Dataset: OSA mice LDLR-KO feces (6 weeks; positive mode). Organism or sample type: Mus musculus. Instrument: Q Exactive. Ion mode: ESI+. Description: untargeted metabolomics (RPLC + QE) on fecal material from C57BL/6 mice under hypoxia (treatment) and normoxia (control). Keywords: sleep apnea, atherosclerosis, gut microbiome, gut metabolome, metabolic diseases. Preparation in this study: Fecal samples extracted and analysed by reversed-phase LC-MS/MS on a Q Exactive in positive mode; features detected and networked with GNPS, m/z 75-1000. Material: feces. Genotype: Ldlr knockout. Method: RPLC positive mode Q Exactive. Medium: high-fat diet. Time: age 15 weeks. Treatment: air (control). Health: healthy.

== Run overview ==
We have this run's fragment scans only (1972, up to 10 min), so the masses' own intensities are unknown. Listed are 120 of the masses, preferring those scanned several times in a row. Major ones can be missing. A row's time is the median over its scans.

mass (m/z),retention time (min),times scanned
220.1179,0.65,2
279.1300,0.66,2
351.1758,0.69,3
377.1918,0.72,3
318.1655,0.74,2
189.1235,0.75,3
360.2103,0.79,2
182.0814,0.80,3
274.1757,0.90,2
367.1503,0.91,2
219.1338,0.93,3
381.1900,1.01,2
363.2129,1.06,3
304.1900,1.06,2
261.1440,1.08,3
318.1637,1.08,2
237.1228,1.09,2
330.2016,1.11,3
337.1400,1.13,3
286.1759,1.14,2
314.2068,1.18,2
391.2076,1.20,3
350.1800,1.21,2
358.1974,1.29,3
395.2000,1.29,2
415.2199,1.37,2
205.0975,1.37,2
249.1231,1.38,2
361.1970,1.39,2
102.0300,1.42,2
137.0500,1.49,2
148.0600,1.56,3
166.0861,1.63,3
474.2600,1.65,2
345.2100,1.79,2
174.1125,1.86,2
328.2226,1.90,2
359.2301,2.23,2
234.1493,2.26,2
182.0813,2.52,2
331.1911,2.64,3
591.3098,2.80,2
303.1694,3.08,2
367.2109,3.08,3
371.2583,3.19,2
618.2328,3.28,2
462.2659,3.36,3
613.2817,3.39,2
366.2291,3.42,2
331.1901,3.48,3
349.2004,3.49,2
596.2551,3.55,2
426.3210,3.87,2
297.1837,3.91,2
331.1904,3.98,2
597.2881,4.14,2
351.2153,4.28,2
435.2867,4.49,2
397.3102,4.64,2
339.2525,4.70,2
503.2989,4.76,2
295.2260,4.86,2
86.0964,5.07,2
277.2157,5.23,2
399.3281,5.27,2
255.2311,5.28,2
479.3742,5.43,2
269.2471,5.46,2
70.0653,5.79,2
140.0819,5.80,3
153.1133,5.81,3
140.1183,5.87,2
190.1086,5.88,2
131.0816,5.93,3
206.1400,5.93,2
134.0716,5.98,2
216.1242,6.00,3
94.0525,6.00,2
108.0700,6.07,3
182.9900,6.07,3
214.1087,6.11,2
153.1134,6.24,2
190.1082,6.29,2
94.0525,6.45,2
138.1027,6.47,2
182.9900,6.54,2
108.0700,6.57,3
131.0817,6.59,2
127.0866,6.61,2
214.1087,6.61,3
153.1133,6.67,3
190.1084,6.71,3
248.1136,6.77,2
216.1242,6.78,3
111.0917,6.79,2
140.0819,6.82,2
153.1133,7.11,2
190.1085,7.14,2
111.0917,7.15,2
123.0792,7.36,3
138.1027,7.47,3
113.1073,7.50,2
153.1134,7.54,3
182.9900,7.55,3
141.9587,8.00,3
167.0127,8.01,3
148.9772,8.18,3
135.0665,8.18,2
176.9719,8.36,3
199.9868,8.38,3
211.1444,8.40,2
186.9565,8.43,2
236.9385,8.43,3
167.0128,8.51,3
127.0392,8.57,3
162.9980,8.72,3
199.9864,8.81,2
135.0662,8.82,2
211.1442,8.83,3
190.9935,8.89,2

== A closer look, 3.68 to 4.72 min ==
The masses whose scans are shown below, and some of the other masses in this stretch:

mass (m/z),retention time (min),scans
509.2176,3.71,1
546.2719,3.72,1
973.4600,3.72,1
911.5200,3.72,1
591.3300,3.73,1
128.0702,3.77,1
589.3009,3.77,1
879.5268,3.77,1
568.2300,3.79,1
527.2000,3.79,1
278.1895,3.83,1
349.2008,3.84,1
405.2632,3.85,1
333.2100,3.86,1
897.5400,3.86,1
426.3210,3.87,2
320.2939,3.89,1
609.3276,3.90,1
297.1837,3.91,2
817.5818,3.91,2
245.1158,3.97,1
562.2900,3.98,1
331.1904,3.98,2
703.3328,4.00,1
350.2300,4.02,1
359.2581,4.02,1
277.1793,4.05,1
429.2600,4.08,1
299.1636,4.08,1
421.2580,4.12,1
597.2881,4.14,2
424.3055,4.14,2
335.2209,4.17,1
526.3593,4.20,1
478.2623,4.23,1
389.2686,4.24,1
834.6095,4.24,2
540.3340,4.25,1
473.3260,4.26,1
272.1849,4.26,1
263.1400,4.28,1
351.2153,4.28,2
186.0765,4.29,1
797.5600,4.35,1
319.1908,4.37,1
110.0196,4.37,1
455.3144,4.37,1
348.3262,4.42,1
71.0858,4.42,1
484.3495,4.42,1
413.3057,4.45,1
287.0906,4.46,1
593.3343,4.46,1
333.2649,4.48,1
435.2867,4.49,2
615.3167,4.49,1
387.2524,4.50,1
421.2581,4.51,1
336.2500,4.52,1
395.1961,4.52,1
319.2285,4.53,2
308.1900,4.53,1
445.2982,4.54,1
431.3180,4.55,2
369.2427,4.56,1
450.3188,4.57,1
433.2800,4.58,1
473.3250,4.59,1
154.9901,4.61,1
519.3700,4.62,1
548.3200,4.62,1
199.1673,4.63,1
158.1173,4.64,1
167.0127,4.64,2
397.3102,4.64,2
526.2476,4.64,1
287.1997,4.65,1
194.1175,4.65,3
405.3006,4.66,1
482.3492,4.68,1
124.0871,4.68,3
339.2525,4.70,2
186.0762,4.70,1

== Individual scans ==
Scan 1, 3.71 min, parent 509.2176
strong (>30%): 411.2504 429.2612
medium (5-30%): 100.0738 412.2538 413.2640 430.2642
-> C24H38NaO8S+; most likely C24H38O8S as [M+Na]+. No structure assigned. Estimated probability 0.97. Likely class: Steroids and steroid derivatives.
Fragment ions:
m/z 411.2504 C24H36NaO4+ (H2O4S lost)
m/z 413.2640 C24H38NaO4+ (O4S lost)
m/z 429.2612 C24H38NaO5+ (SO3 lost)
Ranked candidates for C24H38O8S [M+Na]+:
CC(CCC(=O)O)C1CCC2C3C(O)CC4CC(OS(=O)(=O)O)CCC4(C)C3CC(=O)C12C (in silico): 0.13
CC(CCC(=O)O)C1CCC2C3C(OS(=O)(=O)O)CC4CC(=O)CCC4(C)C3CC(O)C12C: 0.13
CC(CCC(=O)O)C1CCC2C3C(=O)CC4CC(O)CCC4(C)C3CC(OS(=O)(=O)O)C12C (in silico): 0.03
not listed: 0.71

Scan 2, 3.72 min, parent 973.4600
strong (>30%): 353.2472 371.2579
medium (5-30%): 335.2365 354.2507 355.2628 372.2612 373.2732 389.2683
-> Ion formula C48H77O16S2+; adduct and structure open. Estimated probability 0.93. Likely class: Steroids and steroid derivatives. Another ion of the same compound would help confirm this.
Fragment ions:
m/z 335.2365 C24H31O+
m/z 353.2472 C24H33O2+
m/z 355.2628 C24H35O2+
m/z 371.2579 C24H35O3+
m/z 373.2732 C24H37O3+
m/z 389.2683 C24H37O4+

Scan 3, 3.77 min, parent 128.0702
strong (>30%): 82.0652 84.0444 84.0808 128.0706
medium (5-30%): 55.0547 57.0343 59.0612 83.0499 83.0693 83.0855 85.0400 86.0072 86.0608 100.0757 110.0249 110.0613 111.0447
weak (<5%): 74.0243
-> Ion formula C6H10NO2+; adduct and structure open. Estimated probability 0.97.
Fragment ions:
m/z 55.0547 C4H7+ (C2H3NO2 lost)
m/z 57.0343 C3H5O+ (C3H5NO lost)
m/z 74.0243 C2H4NO2+ (C4H6 lost)
m/z 82.0652 C5H8N+ (CH2O2 lost)
m/z 83.0499 C5H7O+ (CH3NO lost)
m/z 84.0444 C4H6NO+ (C2H4O lost)
m/z 84.0808 C5H10N+ (CO2 lost)
m/z 86.0608 C4H8NO+ (C2H2O lost)
m/z 100.0757 C5H10NO+ (CO lost)
m/z 111.0447 C6H7O2+ (NH3 lost)
m/z 128.0706 C6H10NO2+ precursor

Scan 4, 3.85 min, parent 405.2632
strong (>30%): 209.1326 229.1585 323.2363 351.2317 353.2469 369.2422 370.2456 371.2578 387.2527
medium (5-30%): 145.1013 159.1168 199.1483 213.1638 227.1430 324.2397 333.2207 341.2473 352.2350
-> Level 3: related to the [M+H]+ ion of 12-Ketolithocholic acid, CC(CCC(=O)O)C1CCC2C3CCC4CC(O)CCC4(C)C3CC(=O)C12C, with +O -H2 (+13.9793 Da). That gives C24H36O5 ([M+H]+). The formula is firmer than the structure.
Fragment ions:
m/z 145.1013 C11H13+
m/z 159.1168 C12H15+
m/z 199.1483 C15H19+
m/z 209.1326 C16H17+
m/z 213.1638 C16H21+
m/z 227.1430 C16H19O+
m/z 229.1585 C16H21O+
m/z 323.2363 C23H31O+
m/z 333.2207 C24H29O+
m/z 341.2473 C23H33O2+ (CH2O2 + H2O lost)
m/z 351.2317 C24H31O2+ (3 H2O lost)
m/z 369.2422 C24H33O3+ (2 H2O lost)
m/z 387.2527 C24H35O4+ (H2O lost)

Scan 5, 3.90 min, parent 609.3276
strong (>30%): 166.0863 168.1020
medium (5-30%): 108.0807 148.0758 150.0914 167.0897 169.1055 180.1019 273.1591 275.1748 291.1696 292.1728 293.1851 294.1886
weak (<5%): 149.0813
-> C33H45N4O7+; most likely C33H44N4O7 as [M+H]+. No structure assigned. Estimated probability 0.88. Likely class: Tetrapyrroles and derivatives.
Fragment ions:
m/z 108.0807 C7H10N+
m/z 148.0758 C9H10NO+
m/z 150.0914 C9H12NO+
m/z 166.0863 C9H12NO2+
m/z 168.1020 C9H14NO2+
m/z 180.1019 C10H14NO2+
m/z 273.1591 C16H21N2O2+
m/z 275.1748 C16H23N2O2+
m/z 291.1696 C16H23N2O3+
m/z 293.1851 C16H25N2O3+
Ranked candidates for C33H44N4O7 [M+H]+:
CCC1=C(C)C(Cc2[nH]c(Cc3[nH]c(CC4NC(=O)C(C)=C4CCO)c(C)c3CCC(=O)O)c(CCC(=O)O)c2C)NC1=O: 0.10
not listed: 0.90

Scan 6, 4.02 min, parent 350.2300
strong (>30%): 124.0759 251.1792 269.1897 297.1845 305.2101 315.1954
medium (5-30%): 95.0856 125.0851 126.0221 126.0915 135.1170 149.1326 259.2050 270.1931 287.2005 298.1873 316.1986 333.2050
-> Ion formula C20H32NO4+; adduct and structure open. Estimated probability 1.00.
Fragment ions:
m/z 95.0856 C7H11+
m/z 135.1170 C10H15+
m/z 149.1326 C11H17+
m/z 251.1792 C19H23+
m/z 259.2050 C18H27O+ (C2H5NO3 lost)
m/z 269.1897 C19H25O+
m/z 287.2005 C19H27O2+ (CH5NO2 lost)
m/z 297.1845 C20H25O2+ (2 H2O + NH3 lost)
m/z 305.2101 C19H29O3+ (CH3NO lost)
m/z 315.1954 C20H27O3+ (H2O + NH3 lost)
m/z 333.2050 C20H29O4+ (NH3 lost)

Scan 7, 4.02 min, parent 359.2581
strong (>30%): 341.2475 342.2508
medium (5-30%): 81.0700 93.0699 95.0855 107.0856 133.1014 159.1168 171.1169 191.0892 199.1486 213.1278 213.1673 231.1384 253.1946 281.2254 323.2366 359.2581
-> Ion formula C23H35O3+; adduct and structure open. Estimated probability 1.00. Likely class: Steroids and steroid derivatives.
Fragment ions:
m/z 81.0700 C6H9+
m/z 93.0699 C7H9+
m/z 95.0855 C7H11+
m/z 107.0856 C8H11+
m/z 133.1014 C10H13+
m/z 159.1168 C12H15+
m/z 171.1169 C13H15+
m/z 199.1486 C15H19+
m/z 213.1278 C15H17O+
m/z 231.1384 C15H19O2+
m/z 253.1946 C19H25+
m/z 281.2254 C21H29+ (C2H6O3 lost)
m/z 323.2366 C23H31O+ (2 H2O lost)
m/z 341.2475 C23H33O2+ (H2O lost)
m/z 359.2581 C23H35O3+ precursor

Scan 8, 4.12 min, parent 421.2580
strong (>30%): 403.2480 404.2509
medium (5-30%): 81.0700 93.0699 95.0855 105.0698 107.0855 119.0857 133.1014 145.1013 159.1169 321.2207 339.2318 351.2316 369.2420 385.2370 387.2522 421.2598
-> Ion formula C24H37O6+; adduct and structure open. Estimated probability 0.98. Likely class: Steroids and steroid derivatives.
Fragment ions:
m/z 81.0700 C6H9+
m/z 93.0699 C7H9+
m/z 95.0855 C7H11+
m/z 105.0698 C8H9+
m/z 107.0855 C8H11+
m/z 119.0857 C9H11+
m/z 133.1014 C10H13+
m/z 145.1013 C11H13+
m/z 159.1169 C12H15+
m/z 321.2207 C23H29O+
m/z 339.2318 C23H31O2+
m/z 385.2370 C24H33O4+ (2 H2O lost)
m/z 403.2480 C24H35O5+ (H2O lost)
m/z 421.2598 C24H37O6+ precursor

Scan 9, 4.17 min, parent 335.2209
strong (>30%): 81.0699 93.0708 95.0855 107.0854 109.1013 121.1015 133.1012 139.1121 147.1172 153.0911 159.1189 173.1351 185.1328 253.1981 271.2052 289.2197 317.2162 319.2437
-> Level 3: C20H30O4 | [M+H]+ | 7-hydroxy-1,4a-dimethyl-9-oxo-7-propan-2-yl-2,3,4,4b,5,6,10,10a-octahydrophenanthrene-1-carboxylic acid or isomer | CC(C)C1(O)C=C2C(=O)CC3C(C)(C(=O)O)CCCC3(C)C2CC1. Compound class: Prenol lipids.
Fragment ions:
m/z 81.0699 C6H9+
m/z 93.0708 C7H9+
m/z 95.0855 C7H11+
m/z 107.0854 C8H11+
m/z 109.1013 C8H13+
m/z 121.1015 C9H13+
m/z 133.1012 C10H13+
m/z 139.1121 C9H15O+
m/z 147.1172 C11H15+
m/z 153.0911 C9H13O2+
m/z 185.1328 C14H17+
m/z 271.2052 C19H27O+ (CH2O2 + H2O lost)

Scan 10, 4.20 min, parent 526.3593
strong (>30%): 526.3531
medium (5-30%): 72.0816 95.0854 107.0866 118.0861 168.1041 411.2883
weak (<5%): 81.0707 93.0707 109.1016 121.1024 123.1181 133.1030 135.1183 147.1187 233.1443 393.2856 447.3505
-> By mass alone: 118.0861 C5H12NO2+, 109.1016 C8H13+, 107.0866 C8H11+, 95.0854 C7H11+, 93.0707 C7H9+, 81.0707 C6H9+, 72.0816 C4H10N+. No confident formula. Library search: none.

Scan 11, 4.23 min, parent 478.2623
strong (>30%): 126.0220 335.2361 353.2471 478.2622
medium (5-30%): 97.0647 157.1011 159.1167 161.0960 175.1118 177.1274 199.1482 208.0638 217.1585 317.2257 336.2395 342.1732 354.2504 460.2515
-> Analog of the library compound (CC(CCC(=O)NCCS(=O)(=O)O)C1CCC2C3C=CC4CC(=O)CCC4(C)C3CC(O)C12C); mass difference -18.0106, -H2O. Ion formula C26H40NO5S+. The link is tentative.
Fragment ions:
m/z 126.0220 C2H8NO3S+
m/z 157.1011 C12H13+
m/z 159.1167 C12H15+
m/z 175.1118 C12H15O+
m/z 199.1482 C15H19+
m/z 208.0638 C7H14NO4S+
m/z 317.2257 C24H29+
m/z 335.2361 C24H31O+
m/z 353.2471 C24H33O2+
m/z 460.2515 C26H38NO4S+ (H2O lost)
m/z 478.2622 C26H40NO5S+ precursor

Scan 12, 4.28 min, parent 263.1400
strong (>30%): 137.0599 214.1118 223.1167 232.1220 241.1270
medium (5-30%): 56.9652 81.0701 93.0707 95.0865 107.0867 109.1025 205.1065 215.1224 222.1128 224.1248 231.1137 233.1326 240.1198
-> Precursor loses CH4O to 231.1137. By mass alone: 95.0865 C7H11+, 93.0707 C7H9+, 81.0701 C6H9+. No confident formula. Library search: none.

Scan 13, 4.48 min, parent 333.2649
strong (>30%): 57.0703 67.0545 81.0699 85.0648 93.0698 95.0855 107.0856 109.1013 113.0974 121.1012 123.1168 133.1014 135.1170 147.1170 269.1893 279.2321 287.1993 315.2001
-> C18H37O5+; most likely C18H36O5 as [M+H]+. No structure assigned. Estimated probability 0.88. Likely class: Fatty Acyls.
Fragment ions:
m/z 57.0703 C4H9+
m/z 67.0545 C5H7+
m/z 81.0699 C6H9+
m/z 85.0648 C5H9O+
m/z 93.0698 C7H9+
m/z 95.0855 C7H11+
m/z 107.0856 C8H11+
m/z 109.1013 C8H13+
m/z 121.1012 C9H13+
m/z 123.1168 C9H15+
m/z 133.1014 C10H13+
m/z 135.1170 C10H15+
m/z 147.1170 C11H15+
m/z 279.2321 C18H31O2+ (3 H2O lost)

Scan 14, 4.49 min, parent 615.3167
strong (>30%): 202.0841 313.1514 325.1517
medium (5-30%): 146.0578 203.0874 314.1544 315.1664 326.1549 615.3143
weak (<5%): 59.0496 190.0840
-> Likely Urobilinogen, CCC1=C(C)C(Cc2[nH]c(Cc3[nH]c(CC4NC(=O)C(C)=C4CC)c(C)c3CCC(=O)O)c(CCC(=O)O)c2C)NC1=O (C33H44N4O6, [M+Na]+). Estimated probability 0.73. Likely class: Tetrapyrroles and derivatives.
Fragment ions:
m/z 59.0496 C3H7O+
m/z 146.0578 C7H9NNaO+
m/z 190.0840 C9H13NNaO2+
m/z 202.0841 C10H13NNaO2+
m/z 615.3143 C33H44N4NaO6+ precursor
Ranked candidates for C33H44N4O6 [M+Na]+:
Urobilinogen, CCC1=C(C)C(Cc2[nH]c(Cc3[nH]c(CC4NC(=O)C(C)=C4CC)c(C)c3CCC(=O)O)c(CCC(=O)O)c2C)NC1=O: 0.73
CCC1=C(C)C(Cc2[nH]c(Cc3[nH]c(CC4NC(=O)C(CC)=C4C)c(C)c3CCC(=O)O)c(CCC(=O)O)c2C)NC1=O: 0.08
not listed: 0.19

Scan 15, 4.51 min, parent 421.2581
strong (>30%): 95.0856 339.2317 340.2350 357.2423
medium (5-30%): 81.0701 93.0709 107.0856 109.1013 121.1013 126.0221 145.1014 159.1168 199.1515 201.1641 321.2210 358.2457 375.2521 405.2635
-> C24H37O6+; most likely C24H36O6 as [M+H]+. No structure assigned. Estimated probability 0.87. Likely class: Steroids and steroid derivatives.
Fragment ions:
m/z 81.0701 C6H9+
m/z 93.0709 C7H9+
m/z 95.0856 C7H11+
m/z 107.0856 C8H11+
m/z 109.1013 C8H13+
m/z 121.1013 C9H13+
m/z 145.1014 C11H13+
m/z 159.1168 C12H15+
m/z 201.1641 C15H21+
m/z 321.2210 C23H29O+
m/z 339.2317 C23H31O2+
m/z 357.2423 C23H33O3+ (CH2O2 + H2O lost)
m/z 375.2521 C23H35O4+ (CH2O2 lost)

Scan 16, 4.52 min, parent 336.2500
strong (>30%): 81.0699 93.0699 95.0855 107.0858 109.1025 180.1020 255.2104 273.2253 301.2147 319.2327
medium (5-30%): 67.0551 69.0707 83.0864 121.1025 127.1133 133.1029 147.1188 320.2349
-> Precursor loses H2O + NH3 to 301.2147. By mass alone: 107.0858 C8H11+, 95.0855 C7H11+, 93.0699 C7H9+, 83.0864 C6H11+, 81.0699 C6H9+, 69.0707 C5H9+, 67.0551 C5H7+. No confident formula. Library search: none.

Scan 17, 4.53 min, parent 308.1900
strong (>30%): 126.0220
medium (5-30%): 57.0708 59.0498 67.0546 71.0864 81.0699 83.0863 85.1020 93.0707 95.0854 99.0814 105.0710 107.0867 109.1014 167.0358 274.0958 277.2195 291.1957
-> C14H30NO4S+; most likely C14H29NO4S as [M+H]+. No structure assigned. Estimated probability 0.94. Likely class: Fatty Acyls.
Fragment ions:
m/z 57.0708 C4H9+
m/z 59.0498 C3H7O+
m/z 67.0546 C5H7+
m/z 71.0864 C5H11+
m/z 81.0699 C6H9+
m/z 83.0863 C6H11+
m/z 85.1020 C6H13+
m/z 93.0707 C7H9+
m/z 95.0854 C7H11+
m/z 99.0814 C6H11O+
m/z 105.0710 C8H9+
m/z 109.1014 C8H13+
m/z 126.0220 C2H8NO3S+
Ranked candidates for C14H29NO4S [M+H]+:
Tau-C12:0, CCCCCCCCCCCC(=O)NCCS(=O)(=O)O: 0.20
not listed: 0.80

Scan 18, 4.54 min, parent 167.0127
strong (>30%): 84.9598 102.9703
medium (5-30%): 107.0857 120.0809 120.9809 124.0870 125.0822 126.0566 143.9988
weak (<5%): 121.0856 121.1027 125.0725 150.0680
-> Probably not a sample metabolite as such: calcium adduct ion, CaC5H7N2O2+. A better scan would help confirm this. Estimated probability 0.87.

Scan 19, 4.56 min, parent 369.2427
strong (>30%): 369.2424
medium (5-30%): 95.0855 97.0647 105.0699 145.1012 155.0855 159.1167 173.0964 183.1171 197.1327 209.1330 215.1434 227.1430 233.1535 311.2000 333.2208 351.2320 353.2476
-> Ion formula C24H33O3+; adduct and structure open. Estimated probability 0.99. Likely class: Steroids and steroid derivatives.
Fragment ions:
m/z 95.0855 C7H11+
m/z 97.0647 C6H9O+
m/z 105.0699 C8H9+
m/z 145.1012 C11H13+
m/z 155.0855 C12H11+
m/z 159.1167 C12H15+
m/z 173.0964 C12H13O+
m/z 183.1171 C14H15+
m/z 197.1327 C15H17+
m/z 209.1330 C16H17+
m/z 215.1434 C15H19O+
m/z 227.1430 C16H19O+
m/z 233.1535 C15H21O2+
m/z 311.2000 C21H27O2+ (C3H6O lost)
m/z 333.2208 C24H29O+ (2 H2O lost)
m/z 351.2320 C24H31O2+ (H2O lost)
m/z 369.2424 C24H33O3+ precursor

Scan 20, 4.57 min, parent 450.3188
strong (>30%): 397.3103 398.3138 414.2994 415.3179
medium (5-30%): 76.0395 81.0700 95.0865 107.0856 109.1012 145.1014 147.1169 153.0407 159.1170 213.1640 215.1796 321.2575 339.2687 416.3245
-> Ion formula C26H44NO5+; adduct and structure open. Estimated probability 1.00. Likely class: Steroids and steroid derivatives.
Fragment ions:
m/z 76.0395 C2H6NO2+
m/z 81.0700 C6H9+
m/z 95.0865 C7H11+
m/z 107.0856 C8H11+
m/z 109.1012 C8H13+
m/z 145.1014 C11H13+
m/z 147.1169 C11H15+
m/z 159.1170 C12H15+
m/z 213.1640 C16H21+
m/z 215.1796 C16H23+
m/z 321.2575 C24H33+
m/z 339.2687 C24H35O+
m/z 414.2994 C26H40NO3+ (2 H2O lost)

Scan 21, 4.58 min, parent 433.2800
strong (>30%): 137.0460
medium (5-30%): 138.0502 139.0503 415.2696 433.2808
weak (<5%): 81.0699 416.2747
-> Best ion formula, uncertain: C23H37N4O4+. Estimated probability 0.54.
Fragment ions:
m/z 81.0699 C6H9+
m/z 137.0460 C5H5N4O+
m/z 415.2696 C23H35N4O3+ (H2O lost)
m/z 433.2808 C23H37N4O4+ precursor

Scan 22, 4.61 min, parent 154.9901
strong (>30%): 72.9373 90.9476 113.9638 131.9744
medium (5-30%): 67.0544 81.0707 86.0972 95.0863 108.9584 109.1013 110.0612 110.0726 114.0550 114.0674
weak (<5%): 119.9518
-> Likely inorganic or metal-containing ion. Estimated probability 0.80.

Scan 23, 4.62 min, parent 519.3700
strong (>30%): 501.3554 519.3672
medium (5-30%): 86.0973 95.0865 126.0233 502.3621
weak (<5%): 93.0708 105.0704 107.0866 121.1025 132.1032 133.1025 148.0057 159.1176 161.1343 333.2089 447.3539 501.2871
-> By mass alone: 159.1176 C12H15+, 107.0866 C8H11+, 105.0704 C8H9+, 95.0865 C7H11+, 93.0708 C7H9+, 86.0973 C5H12N+. No confident formula. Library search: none.

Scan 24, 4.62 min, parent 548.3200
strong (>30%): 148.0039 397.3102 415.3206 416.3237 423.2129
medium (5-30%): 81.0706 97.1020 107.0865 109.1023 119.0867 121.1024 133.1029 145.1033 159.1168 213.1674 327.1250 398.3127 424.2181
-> By mass alone: 159.1168 C12H15+, 109.1023 C8H13+, 107.0865 C8H11+, 97.1020 C7H13+, 81.0706 C6H9+. No confident formula. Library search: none.

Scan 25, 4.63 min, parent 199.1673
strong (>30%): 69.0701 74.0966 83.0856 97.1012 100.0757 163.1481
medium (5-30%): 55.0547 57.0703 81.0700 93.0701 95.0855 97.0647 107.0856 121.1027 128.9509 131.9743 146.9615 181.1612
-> No confident formula. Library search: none.

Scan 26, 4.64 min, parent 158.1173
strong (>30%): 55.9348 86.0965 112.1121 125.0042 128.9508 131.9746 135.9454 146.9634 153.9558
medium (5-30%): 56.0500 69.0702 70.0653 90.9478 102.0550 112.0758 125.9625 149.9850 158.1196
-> C8H16NO2+; most likely C8H15NO2 as [M+H]+. No structure assigned. Some main peaks are unassigned, so the spectrum may be mixed.

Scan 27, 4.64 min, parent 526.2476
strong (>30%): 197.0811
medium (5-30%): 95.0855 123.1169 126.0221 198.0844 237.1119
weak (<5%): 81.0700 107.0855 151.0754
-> By mass alone: 123.1169 C9H15+, 95.0855 C7H11+. No confident formula. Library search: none.

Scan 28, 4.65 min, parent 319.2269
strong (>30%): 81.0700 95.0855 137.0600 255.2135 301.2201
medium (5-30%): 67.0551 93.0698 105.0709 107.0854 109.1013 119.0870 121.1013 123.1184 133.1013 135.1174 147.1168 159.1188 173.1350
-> By mass alone: 147.1168 C11H15+, 135.1174 C10H15+, 133.1013 C10H13+, 121.1013 C9H13+, 109.1013 C8H13+, 107.0854 C8H11+, 105.0709 C8H9+, 95.0855 C7H11+, 93.0698 C7H9+, 81.0700 C6H9+, 67.0551 C5H7+. No confident formula. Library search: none.

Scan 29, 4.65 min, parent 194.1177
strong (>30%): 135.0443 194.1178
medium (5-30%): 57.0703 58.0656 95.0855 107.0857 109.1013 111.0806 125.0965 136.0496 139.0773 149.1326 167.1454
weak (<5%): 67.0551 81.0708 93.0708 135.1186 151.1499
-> [M]+ of C11H16NO2; a weak lead is (4-carboxyphenyl)methyl-trimethylazanium, C[N+](C)(C)Cc1ccc(C(=O)O)cc1 or something close to it. Estimated probability 0.51.
Fragment ions:
m/z 57.0703 C4H9+
m/z 58.0656 C3H8N+
m/z 67.0551 C5H7+
m/z 81.0708 C6H9+
m/z 93.0708 C7H9+
m/z 95.0855 C7H11+ (C4H5NO2 lost)
m/z 107.0857 C8H11+ (C3H5NO2 lost)
m/z 109.1013 C8H13+ (C3H3NO2 lost)
m/z 111.0806 C7H11O+ (C4H5NO lost)
m/z 125.0965 C8H13O+ (C3H3NO lost)
m/z 135.0443 C8H7O2+ (C3H9N lost)
m/z 194.1178 C11H16NO2+ precursor
Ranked candidates for C11H16NO2 [M]+:
(4-carboxyphenyl)methyl-trimethylazanium, C[N+](C)(C)Cc1ccc(C(=O)O)cc1: 0.28
not listed: 0.72

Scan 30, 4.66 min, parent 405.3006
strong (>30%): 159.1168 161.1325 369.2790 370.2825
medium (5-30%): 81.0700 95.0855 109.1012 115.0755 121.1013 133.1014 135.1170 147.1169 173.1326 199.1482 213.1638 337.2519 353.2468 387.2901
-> Ion formula C25H41O4+; adduct and structure open. Estimated probability 1.00. Likely class: Steroids and steroid derivatives.
Fragment ions:
m/z 81.0700 C6H9+
m/z 95.0855 C7H11+
m/z 109.1012 C8H13+
m/z 115.0755 C6H11O2+
m/z 121.1013 C9H13+
m/z 133.1014 C10H13+
m/z 135.1170 C10H15+
m/z 147.1169 C11H15+
m/z 159.1168 C12H15+
m/z 161.1325 C12H17+
m/z 173.1326 C13H17+
m/z 199.1482 C15H19+
m/z 213.1638 C16H21+
m/z 337.2519 C24H33O+
m/z 353.2468 C24H33O2+
m/z 369.2790 C25H37O2+ (2 H2O lost)
m/z 387.2901 C25H39O3+ (H2O lost)

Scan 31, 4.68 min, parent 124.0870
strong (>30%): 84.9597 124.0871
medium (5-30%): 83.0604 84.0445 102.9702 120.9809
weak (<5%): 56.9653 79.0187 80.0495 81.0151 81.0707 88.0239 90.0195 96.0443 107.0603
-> Best ion formula, uncertain: C6H10N3+. The call may need more than this one scan.

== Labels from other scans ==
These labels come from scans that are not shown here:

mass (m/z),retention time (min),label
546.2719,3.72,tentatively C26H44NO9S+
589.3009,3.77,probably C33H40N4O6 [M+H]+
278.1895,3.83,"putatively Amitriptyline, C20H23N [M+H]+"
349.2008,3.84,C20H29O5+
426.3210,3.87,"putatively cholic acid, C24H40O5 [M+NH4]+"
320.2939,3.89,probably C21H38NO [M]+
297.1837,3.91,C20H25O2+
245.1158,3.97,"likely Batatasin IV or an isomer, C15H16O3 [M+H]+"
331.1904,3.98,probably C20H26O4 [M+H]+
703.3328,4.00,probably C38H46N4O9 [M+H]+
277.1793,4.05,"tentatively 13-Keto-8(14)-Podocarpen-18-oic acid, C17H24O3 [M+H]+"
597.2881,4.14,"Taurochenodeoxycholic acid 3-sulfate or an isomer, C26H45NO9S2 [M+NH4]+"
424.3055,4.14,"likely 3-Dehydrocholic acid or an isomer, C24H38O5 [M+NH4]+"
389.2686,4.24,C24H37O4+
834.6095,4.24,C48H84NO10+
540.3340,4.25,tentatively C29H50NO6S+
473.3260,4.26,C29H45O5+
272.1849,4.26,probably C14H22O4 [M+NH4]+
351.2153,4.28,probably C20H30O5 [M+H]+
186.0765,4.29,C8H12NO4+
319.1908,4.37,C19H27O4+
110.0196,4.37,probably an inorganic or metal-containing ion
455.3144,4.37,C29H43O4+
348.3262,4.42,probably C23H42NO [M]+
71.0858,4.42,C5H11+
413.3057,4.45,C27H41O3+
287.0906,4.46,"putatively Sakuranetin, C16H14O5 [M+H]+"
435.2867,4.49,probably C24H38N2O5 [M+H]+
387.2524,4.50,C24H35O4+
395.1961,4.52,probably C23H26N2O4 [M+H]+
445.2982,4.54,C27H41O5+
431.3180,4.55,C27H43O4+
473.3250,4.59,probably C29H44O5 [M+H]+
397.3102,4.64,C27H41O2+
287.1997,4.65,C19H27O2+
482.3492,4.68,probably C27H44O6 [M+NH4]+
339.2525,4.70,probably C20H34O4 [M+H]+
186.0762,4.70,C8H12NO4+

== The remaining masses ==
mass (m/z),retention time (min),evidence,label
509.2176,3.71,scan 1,probably C24H38O8S [M+Na]+
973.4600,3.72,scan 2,probably C48H77O16S2+
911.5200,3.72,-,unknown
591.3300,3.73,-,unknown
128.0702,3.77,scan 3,C6H10NO2+
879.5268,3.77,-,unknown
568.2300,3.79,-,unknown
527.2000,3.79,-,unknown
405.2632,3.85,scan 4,probably C24H36O5 [M+H]+
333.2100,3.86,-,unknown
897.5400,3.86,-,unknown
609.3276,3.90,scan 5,probably C33H44N4O7 [M+H]+
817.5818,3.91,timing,probably [2M+H]+ of the molecule that gives 426.3210 (putatively cholic acid)
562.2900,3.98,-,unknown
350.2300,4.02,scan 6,C20H32NO4+
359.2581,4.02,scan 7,C23H35O3+
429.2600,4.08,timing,probably [M+Na]+ of the molecule that gives 424.3055 (likely 3-Dehydrocholic acid or an isomer)
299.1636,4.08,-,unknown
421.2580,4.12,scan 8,C24H37O6+
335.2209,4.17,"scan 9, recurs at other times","tentatively 7-hydroxy-1,4a-dimethyl-9-oxo-7-propan-2-yl-2,3,4,4b,5,6,10,10a-octahydrophenanthrene-1-carboxylic acid or an isomer, C20H30O4 [M+H]+ (perhaps background, or a peak's tail)"
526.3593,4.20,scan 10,unknown
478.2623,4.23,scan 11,C26H40NO5S+
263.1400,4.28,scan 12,unknown
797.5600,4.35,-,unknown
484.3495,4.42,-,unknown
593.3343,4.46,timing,probably [M+H]+ of the molecule that gives 615.3167 (likely Urobilinogen)
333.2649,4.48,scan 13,probably C18H36O5 [M+H]+
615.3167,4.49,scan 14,"likely Urobilinogen, C33H44N4O6 [M+Na]+"
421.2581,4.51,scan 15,probably C24H36O6 [M+H]+
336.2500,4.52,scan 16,unknown
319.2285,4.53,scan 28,unknown
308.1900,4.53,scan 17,probably C14H29NO4S [M+H]+
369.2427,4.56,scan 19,C24H33O3+
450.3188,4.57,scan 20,C26H44NO5+
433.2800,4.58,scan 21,tentatively C23H37N4O4+
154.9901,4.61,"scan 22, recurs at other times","probably an inorganic or metal-containing ion (perhaps background, or a peak's tail)"
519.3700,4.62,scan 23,unknown
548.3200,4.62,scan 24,unknown
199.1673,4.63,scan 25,unknown
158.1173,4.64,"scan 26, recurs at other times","probably C8H15NO2 [M+H]+ (the spectrum may be mixed) (perhaps background, or a peak's tail)"
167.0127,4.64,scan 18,probably a calcium adduct ion
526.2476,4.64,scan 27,unknown
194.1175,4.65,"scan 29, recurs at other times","tentatively (4-carboxyphenyl)methyl-trimethylazanium or an isomer, C11H16NO2 [M]+, usually a lab contaminant (perhaps background, or a peak's tail)"
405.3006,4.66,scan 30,C25H41O4+
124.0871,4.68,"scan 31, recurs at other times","tentatively C6H10N3+ (perhaps background, or a peak's tail)"

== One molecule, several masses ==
- At 3.87 min, 2 masses probably come from one molecule, putatively cholic acid (C24H40O5): 426.3210 [M+NH4]+ and 817.5818 [2M+H]+.
- At 4.14 min, 2 masses probably come from one molecule, likely 3-Dehydrocholic acid or an isomer (C24H38O5): 424.3055 [M+NH4]+ and 429.2600 [M+Na]+.
- At 4.49 min, 2 masses probably come from one molecule, likely Urobilinogen (C33H44N4O6): 615.3167 [M+Na]+ and 593.3343 [M+H]+.